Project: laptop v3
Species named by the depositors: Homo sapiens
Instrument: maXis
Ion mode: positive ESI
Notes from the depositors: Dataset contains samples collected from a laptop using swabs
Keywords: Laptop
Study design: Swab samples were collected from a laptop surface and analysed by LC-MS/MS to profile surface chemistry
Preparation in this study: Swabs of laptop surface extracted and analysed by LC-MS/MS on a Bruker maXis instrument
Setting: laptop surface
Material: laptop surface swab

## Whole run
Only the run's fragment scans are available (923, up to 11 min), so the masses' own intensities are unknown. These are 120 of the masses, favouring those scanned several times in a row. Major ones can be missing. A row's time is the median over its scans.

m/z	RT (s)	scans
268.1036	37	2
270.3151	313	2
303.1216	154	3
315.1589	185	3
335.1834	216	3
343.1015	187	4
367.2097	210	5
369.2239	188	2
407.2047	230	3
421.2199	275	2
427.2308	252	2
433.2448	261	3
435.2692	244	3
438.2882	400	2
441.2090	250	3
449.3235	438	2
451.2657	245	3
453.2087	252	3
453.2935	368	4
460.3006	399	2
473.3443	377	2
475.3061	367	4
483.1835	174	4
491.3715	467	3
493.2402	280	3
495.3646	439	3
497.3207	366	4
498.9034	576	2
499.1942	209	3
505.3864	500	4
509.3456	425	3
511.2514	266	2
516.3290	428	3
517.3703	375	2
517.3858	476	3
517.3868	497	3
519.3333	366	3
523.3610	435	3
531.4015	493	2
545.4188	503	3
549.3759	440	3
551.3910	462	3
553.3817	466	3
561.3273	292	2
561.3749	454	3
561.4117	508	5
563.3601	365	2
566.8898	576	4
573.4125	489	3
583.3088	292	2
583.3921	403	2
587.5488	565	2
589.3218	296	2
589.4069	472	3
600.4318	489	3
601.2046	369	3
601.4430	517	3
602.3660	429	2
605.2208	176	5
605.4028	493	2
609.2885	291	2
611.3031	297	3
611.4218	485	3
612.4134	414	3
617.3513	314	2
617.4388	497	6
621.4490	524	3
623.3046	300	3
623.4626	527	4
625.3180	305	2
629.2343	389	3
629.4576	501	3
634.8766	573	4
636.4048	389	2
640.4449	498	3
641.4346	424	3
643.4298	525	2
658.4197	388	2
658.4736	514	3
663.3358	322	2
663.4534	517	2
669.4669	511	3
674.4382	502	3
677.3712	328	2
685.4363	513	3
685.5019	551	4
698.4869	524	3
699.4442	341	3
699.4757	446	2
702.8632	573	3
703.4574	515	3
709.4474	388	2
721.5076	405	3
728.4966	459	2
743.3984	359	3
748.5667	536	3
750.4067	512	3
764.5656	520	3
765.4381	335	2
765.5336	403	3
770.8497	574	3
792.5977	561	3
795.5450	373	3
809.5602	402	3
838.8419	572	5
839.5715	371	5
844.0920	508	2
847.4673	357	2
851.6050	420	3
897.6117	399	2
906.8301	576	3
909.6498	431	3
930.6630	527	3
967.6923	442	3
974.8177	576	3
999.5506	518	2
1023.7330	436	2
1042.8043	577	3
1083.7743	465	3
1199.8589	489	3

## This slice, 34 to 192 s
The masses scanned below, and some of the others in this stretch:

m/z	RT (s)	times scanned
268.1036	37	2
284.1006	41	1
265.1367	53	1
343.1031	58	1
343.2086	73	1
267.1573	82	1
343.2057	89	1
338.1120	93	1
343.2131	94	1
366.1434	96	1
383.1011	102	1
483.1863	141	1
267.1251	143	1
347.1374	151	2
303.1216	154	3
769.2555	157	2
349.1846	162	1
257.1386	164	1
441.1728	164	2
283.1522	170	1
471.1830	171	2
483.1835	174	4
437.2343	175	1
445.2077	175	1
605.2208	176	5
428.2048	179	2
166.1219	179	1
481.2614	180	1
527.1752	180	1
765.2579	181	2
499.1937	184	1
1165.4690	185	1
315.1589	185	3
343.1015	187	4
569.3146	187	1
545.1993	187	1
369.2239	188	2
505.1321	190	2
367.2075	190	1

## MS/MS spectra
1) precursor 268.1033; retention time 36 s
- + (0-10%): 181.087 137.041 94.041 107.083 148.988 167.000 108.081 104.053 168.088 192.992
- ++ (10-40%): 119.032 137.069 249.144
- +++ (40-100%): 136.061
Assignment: Likely formula C10H13N5O4 ([M+H]+, ion C10H14N5O4+).
Candidates for C10H13N5O4 [M+H]+, with the chance of each:
Adenosine, Nc1ncnc2c1ncn2C1OC(CO)C(O)C1O 44%
other 56%
Annotated peaks:
168.088 C6H10N5O+ (loss of C4H4O3)
136.061 C5H6N5+ (loss of C5H8O4)
108.081 C7H10N+ (loss of C3H4N4O4)
94.041 C4H4N3+ (loss of C6H10N2O4)

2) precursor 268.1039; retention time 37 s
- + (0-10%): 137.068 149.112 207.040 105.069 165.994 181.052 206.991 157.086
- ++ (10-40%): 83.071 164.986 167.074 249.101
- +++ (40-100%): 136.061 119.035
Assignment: [M+H]+ of C10H13N5O4; a weak lead is Adenosine, Nc1ncnc2c1ncn2C1OC(CO)C(O)C1O or something close to it. Class: Purine nucleosides.
Candidates for C10H13N5O4 [M+H]+, with the chance of each:
Adenosine, Nc1ncnc2c1ncn2C1OC(CO)C(O)C1O 24%
2-(hydroxymethyl)-5-(2-imino-1H-purin-9-yl)oxolane-3,4-diol, N=c1nc2c(c[nH]1)ncn2C1OC(CO)C(O)C1O 4%
other 72%
Annotated peaks:
207.040 C9H7N2O4+ (loss of CH7N3)
119.035 C5H3N4+ (loss of C5H11NO4)

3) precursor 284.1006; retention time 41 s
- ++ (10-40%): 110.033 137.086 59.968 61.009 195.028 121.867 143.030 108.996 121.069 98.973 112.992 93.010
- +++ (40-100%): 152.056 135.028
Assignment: Best ion formula, uncertain: C10H14N5O5+. Class: Purine nucleosides.
Candidates for C10H13N5O5 [M+H]+, with the chance of each:
Guanosine, Nc1nc2c(ncn2C2OC(CO)C(O)C2O)c(=O)[nH]1 24%
other 76%
Annotated peaks:
152.056 C5H6N5O+ (loss of C5H8O4)
135.028 C4H7O5+ (loss of C6H7N5)

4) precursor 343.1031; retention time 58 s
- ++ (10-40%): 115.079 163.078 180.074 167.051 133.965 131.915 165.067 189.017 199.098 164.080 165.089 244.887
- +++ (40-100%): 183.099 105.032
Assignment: Best ion formula, uncertain: C15H19O9+. This spectrum alone may not be enough to confirm it. Some main peaks are unassigned, so the spectrum may be mixed.

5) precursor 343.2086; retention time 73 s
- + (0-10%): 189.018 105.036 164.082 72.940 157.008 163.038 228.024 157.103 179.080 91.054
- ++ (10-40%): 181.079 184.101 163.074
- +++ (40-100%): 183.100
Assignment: Best ion formula, uncertain: C16H32NaO6+.
Annotated peaks:
183.100 C8H16NaO3+ (loss of C8H16O3)
163.074 C10H11O2+
91.054 C7H7+

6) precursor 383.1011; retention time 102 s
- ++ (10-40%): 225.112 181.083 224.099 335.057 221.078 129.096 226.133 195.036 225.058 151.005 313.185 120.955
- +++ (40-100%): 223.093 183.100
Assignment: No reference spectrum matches. Candidate ion formulas, none certain: C15H19N4O6S+, score 0.09.

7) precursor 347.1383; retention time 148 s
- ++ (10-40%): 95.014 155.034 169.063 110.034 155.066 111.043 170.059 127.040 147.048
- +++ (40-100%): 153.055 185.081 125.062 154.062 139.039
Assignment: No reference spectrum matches. No formula scored well. Fragments with one fitting formula: 153.055 C8H9O3+.

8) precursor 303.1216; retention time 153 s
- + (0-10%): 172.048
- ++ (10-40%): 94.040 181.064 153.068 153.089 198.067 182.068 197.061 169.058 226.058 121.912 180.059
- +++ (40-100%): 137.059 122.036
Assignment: Likely formula C17H18O5 ([M+H]+, ion C17H19O5+).
Annotated peaks:
198.067 C13H10O2+•
197.061 C13H9O2+ (loss of C4H10O3)
181.064 C13H9O+ (loss of C4H10O4)
137.059 C8H9O2+ (loss of C9H10O3)
122.036 C7H6O2+•
94.040 C6H6O+•

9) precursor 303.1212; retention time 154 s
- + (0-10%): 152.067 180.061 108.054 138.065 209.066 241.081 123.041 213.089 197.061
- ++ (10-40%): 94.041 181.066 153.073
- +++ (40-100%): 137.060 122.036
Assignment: Likely formula C17H18O5 ([M+H]+, ion C17H19O5+). A better scan would help confirm this.
Annotated peaks:
197.061 C13H9O2+ (loss of C4H10O3)
137.060 C8H9O2+ (loss of C9H10O3)
122.036 C7H6O2+•
94.041 C6H6O+•

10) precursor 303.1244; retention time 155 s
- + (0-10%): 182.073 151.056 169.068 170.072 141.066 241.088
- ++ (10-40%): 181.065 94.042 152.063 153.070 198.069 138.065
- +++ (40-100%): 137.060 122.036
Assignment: Likely formula C17H18O5 ([M+H]+, ion C17H19O5+).
Annotated peaks:
181.065 C13H9O+ (loss of C4H10O4)
153.070 C12H9+ (loss of C5H10O5)
152.063 C12H8+•
137.060 C8H9O2+ (loss of C9H10O3)
122.036 C7H6O2+•
94.042 C6H6O+•

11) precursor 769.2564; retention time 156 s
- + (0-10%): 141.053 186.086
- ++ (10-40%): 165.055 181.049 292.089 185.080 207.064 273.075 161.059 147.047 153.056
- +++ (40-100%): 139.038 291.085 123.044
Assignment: Best ion formula, uncertain: C35H45O19+.
Annotated peaks:
291.085 C15H15O6+
273.075 C15H13O5+
207.064 C11H11O4+
185.080 C9H13O4+
181.049 C9H9O4+
165.055 C9H9O3+
161.059 C10H9O2+
139.038 C7H7O3+
123.044 C7H7O2+

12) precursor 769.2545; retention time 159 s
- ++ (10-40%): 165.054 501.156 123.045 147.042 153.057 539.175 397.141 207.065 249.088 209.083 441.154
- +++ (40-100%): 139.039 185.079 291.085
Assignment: Best ion formula, uncertain: C35H45O19+.
Annotated peaks:
539.175 C25H31O13+
441.154 C24H25O8+
397.141 C26H21O4+
291.085 C15H15O6+
207.065 C11H11O4+
165.054 C9H9O3+
139.039 C7H7O3+
123.045 C7H7O2+

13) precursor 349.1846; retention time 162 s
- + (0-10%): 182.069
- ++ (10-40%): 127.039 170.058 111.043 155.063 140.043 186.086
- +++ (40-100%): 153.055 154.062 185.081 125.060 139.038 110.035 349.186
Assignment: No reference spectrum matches. No formula scored well. Fragments with one fitting formula: 153.055 C8H9O3+, 125.060 C7H9O2+.

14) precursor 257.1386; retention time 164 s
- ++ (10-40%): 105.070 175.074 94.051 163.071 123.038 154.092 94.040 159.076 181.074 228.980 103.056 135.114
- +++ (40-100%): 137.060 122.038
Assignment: Best ion formula, uncertain: C13H21O5+. Some main peaks are unassigned, so the spectrum may be mixed.

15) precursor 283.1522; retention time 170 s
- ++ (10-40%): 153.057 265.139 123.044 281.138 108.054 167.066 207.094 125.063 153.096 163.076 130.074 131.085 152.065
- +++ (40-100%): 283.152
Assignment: Best ion formula, uncertain: C15H23O5+. This spectrum alone may not be enough to confirm it. Some main peaks are unassigned, so the spectrum may be mixed.

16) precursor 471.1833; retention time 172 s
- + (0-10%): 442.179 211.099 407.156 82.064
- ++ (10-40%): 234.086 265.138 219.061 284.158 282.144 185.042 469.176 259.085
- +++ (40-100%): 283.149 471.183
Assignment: Best ion formula, uncertain: C20H32NaO11+. This spectrum alone may not be enough to confirm it.

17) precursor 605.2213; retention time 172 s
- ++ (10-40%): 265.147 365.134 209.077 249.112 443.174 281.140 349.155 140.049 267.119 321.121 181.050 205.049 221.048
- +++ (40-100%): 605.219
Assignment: Best ion formula, uncertain: C28H38NaO13+. A better scan would help confirm this.

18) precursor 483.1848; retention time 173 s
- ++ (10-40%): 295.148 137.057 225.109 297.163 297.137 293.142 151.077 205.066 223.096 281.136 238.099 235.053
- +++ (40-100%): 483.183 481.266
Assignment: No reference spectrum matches. No formula scored well.

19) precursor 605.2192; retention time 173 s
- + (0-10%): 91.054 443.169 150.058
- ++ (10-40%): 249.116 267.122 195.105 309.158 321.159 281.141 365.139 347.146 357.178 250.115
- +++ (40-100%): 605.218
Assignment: Best ion formula, uncertain: C28H38NaO13+. A better scan would help confirm this.

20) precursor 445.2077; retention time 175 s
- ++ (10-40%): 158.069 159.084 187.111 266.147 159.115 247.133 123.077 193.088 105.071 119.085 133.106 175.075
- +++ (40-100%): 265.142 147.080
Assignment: Likely dihydrophaseic acid 4-O-glucoside, CC(C=CC1(O)C2(C)COC1(C)CC(OC1OC(CO)C(O)C(O)C1O)C2)=CC(=O)O or a close isomer (C21H32O10, [M+H]+). Some main peaks are unassigned, so the spectrum may be mixed.

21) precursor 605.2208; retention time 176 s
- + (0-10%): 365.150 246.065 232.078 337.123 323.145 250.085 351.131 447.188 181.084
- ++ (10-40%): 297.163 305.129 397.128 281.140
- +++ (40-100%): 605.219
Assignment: Ion formula C28H38NaO13+; adduct and structure open. A better scan would help confirm this.

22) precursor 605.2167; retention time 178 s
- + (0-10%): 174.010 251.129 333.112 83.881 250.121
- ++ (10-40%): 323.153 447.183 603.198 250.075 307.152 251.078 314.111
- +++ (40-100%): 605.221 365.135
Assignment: Best ion formula, uncertain: C28H38NaO13+. A better scan would help confirm this.
Candidates for C28H38O13 [M+Na]+, with the chance of each:
Lyoniresinol 9'-glucoside, COc1cc(C2c3c(cc(OC)c(O)c3OC)CC(CO)C2COC2OC(CO)C(O)C(O)C2O)cc(OC)c1O 35%
other 65%
Annotated peaks:
605.221 C28H38NaO13+ (precursor)
365.135 C20H22NaO5+
333.112 C19H18NaO4+
251.129 C14H19O4+
250.121 C14H18O4+•

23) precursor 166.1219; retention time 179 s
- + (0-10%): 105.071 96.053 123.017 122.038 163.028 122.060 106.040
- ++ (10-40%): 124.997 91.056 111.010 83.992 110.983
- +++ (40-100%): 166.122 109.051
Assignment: Best ion formula, uncertain: C10H16NO+.

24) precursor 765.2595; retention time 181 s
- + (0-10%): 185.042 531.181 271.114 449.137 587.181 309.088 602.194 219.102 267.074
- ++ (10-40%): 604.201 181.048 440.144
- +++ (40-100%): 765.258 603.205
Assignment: Likely Eleutheroside E, COc1cc(C2OCC3C(c4cc(OC)c(OC5OC(CO)C(O)C(O)C5O)c(OC)c4)OCC23)cc(OC)c1OC1OC(CO)C(O)C(O)C1O or a close isomer (C34H46O18, [M+Na]+).
Annotated peaks:
765.258 C34H46NaO18+ (precursor)
604.201 C26H36O16+•
603.205 C28H36NaO13+ (loss of C6H10O5)
602.194 C28H35NaO13+•
531.181 C25H32NaO11+
271.114 C11H20NaO6+
219.102 C13H15O3+
185.042 C6H10NaO5+
181.048 C7H10NaO4+

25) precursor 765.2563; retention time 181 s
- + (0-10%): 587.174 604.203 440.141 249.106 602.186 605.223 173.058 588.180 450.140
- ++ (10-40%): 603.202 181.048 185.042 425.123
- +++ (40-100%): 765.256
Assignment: [M+Na]+ of C34H46O18; a weak lead is Eleutheroside E, COc1cc(C2OCC3C(c4cc(OC)c(OC5OC(CO)C(O)C(O)C5O)c(OC)c4)OCC23)cc(OC)c1OC1OC(CO)C(O)C(O)C1O or something close to it. Class: Lignan glycosides.
Annotated peaks:
765.256 C34H46NaO18+ (precursor)
603.202 C28H36NaO13+ (loss of C6H10O5)
602.186 C26H34O16+•
588.180 C27H33NaO13+•
587.174 C27H32NaO13+ (loss of C7H14O5)
440.141 C22H25NaO8+•
185.042 C6H10NaO5+
181.048 C7H10NaO4+
173.058 C9H10NaO2+

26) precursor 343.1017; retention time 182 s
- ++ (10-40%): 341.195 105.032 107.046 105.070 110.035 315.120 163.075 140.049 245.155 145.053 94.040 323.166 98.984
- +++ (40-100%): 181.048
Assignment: Best ion formula, uncertain: C15H19O9+. A better scan would help confirm this. Some main peaks are unassigned, so the spectrum may be mixed.

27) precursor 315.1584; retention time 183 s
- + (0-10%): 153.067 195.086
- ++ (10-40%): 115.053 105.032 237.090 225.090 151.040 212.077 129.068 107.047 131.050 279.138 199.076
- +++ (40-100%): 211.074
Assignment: Likely formula C19H22O4 ([M+H]+, ion C19H23O4+). A better scan would help confirm this.
Annotated peaks:
279.138 C19H19O2+ (loss of 2 H2O)
237.090 C16H13O2+
225.090 C15H13O2+ (loss of C4H10O2)
211.074 C14H11O2+ (loss of C5H12O2)
199.076 C13H11O2+ (loss of C6H12O2)
115.053 C9H7+

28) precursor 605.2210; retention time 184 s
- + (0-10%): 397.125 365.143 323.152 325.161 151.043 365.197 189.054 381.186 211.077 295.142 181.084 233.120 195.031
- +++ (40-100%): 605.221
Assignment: Best ion formula, uncertain: C28H38NaO13+. A better scan would help confirm this.

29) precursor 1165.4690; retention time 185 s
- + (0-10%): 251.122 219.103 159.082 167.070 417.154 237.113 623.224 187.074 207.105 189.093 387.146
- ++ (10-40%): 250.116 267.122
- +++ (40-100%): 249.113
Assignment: Ion formula C56H77O26+; adduct and structure open. Class: Lignan glycosides.
Annotated peaks:
267.122 C14H19O5+
249.113 C14H17O4+

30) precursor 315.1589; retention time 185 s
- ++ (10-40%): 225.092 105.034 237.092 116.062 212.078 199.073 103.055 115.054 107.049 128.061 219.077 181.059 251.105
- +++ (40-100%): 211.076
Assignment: Likely formula C19H22O4 ([M+H]+, ion C19H23O4+).
Candidates for C19H22O4 [M+H]+, with the chance of each:
Oc1ccc2cc1Oc1ccc(cc1)CCC(O)CC(O)CC2 16%
Oc1ccc2cc1-c1cc(ccc1O)CCC(O)CC(O)CC2 3%
other 81%
Annotated peaks:
251.105 C17H15O2+
237.092 C16H13O2+
225.092 C15H13O2+ (loss of C4H10O2)
211.076 C14H11O2+ (loss of C5H12O2)
116.062 C9H8+•
115.054 C9H7+
107.049 C7H7O+
105.034 C7H5O+
103.055 C8H7+

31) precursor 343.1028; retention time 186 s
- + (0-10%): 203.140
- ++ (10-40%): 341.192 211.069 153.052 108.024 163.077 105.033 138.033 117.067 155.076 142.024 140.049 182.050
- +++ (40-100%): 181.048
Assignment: Ion formula C15H19O9+; adduct and structure open. A better scan would help confirm this. Some main peaks are unassigned, so the spectrum may be mixed.

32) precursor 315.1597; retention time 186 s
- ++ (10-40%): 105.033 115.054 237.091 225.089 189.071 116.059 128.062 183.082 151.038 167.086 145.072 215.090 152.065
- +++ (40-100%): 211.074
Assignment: Likely formula C19H22O4 ([M+H]+, ion C19H23O4+).

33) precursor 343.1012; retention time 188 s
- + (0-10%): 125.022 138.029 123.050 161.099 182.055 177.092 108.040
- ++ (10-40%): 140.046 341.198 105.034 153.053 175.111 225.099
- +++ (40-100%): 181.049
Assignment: Likely formula C15H18O9 ([M+H]+, ion C15H19O9+). A better scan would help confirm this.
Annotated peaks:
181.049 C9H9O4+ (loss of C6H10O5)
175.111 C12H15O+ (loss of C3H4O8)
140.046 C7H8O3+•
105.034 C7H5O+

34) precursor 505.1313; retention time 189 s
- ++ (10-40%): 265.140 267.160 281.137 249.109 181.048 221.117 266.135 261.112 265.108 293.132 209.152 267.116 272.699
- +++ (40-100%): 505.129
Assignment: Best ion formula, uncertain: C22H26NaO12+.

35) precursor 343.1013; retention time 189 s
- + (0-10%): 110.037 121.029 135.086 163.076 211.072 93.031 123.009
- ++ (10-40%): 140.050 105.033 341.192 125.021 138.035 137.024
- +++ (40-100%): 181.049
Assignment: Best ion formula, uncertain: C15H19O9+.
Annotated peaks:
181.049 C9H9O4+ (loss of C6H10O5)
163.076 C10H11O2+ (loss of C5H8O7)
137.024 C7H5O3+
121.029 C7H5O2+
105.033 C7H5O+

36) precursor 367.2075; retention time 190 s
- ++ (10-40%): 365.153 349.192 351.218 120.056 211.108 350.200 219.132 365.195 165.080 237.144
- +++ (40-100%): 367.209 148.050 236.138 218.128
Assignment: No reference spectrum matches. No formula scored well.

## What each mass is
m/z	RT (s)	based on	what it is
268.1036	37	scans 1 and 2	tentatively Adenosine or an isomer, C10H13N5O4 [M+H]+
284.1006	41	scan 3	tentatively C10H14N5O5+
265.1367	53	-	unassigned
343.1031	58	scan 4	tentatively C15H19O9+ (the spectrum may be mixed)
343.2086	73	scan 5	tentatively C16H32NaO6+
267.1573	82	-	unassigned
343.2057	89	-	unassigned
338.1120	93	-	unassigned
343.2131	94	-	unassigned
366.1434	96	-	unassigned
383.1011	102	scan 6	unassigned
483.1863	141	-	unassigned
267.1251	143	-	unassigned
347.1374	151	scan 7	unassigned
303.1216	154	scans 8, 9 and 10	probably C17H18O5 [M+H]+
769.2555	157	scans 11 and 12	tentatively C35H45O19+
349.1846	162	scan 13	unassigned
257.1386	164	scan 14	tentatively C13H21O5+ (the spectrum may be mixed)
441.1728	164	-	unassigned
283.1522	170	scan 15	tentatively C15H23O5+ (the spectrum may be mixed)
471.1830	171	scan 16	tentatively C20H32NaO11+
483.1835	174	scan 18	unassigned
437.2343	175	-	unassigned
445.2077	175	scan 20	likely dihydrophaseic acid 4-O-glucoside or an isomer, C21H32O10 [M+H]+ (the spectrum may be mixed)
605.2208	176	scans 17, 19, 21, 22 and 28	tentatively C28H38NaO13+
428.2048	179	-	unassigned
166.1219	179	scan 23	tentatively C10H16NO+
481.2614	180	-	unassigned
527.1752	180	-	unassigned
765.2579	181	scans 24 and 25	likely Eleutheroside E or an isomer, C34H46O18 [M+Na]+
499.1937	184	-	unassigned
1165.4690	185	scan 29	C56H77O26+
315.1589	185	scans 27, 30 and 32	probably C19H22O4 [M+H]+
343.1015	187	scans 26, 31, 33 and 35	probably C15H18O9 [M+H]+
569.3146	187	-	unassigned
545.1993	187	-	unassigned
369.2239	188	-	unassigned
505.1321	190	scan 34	tentatively C22H26NaO12+
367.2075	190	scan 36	unassigned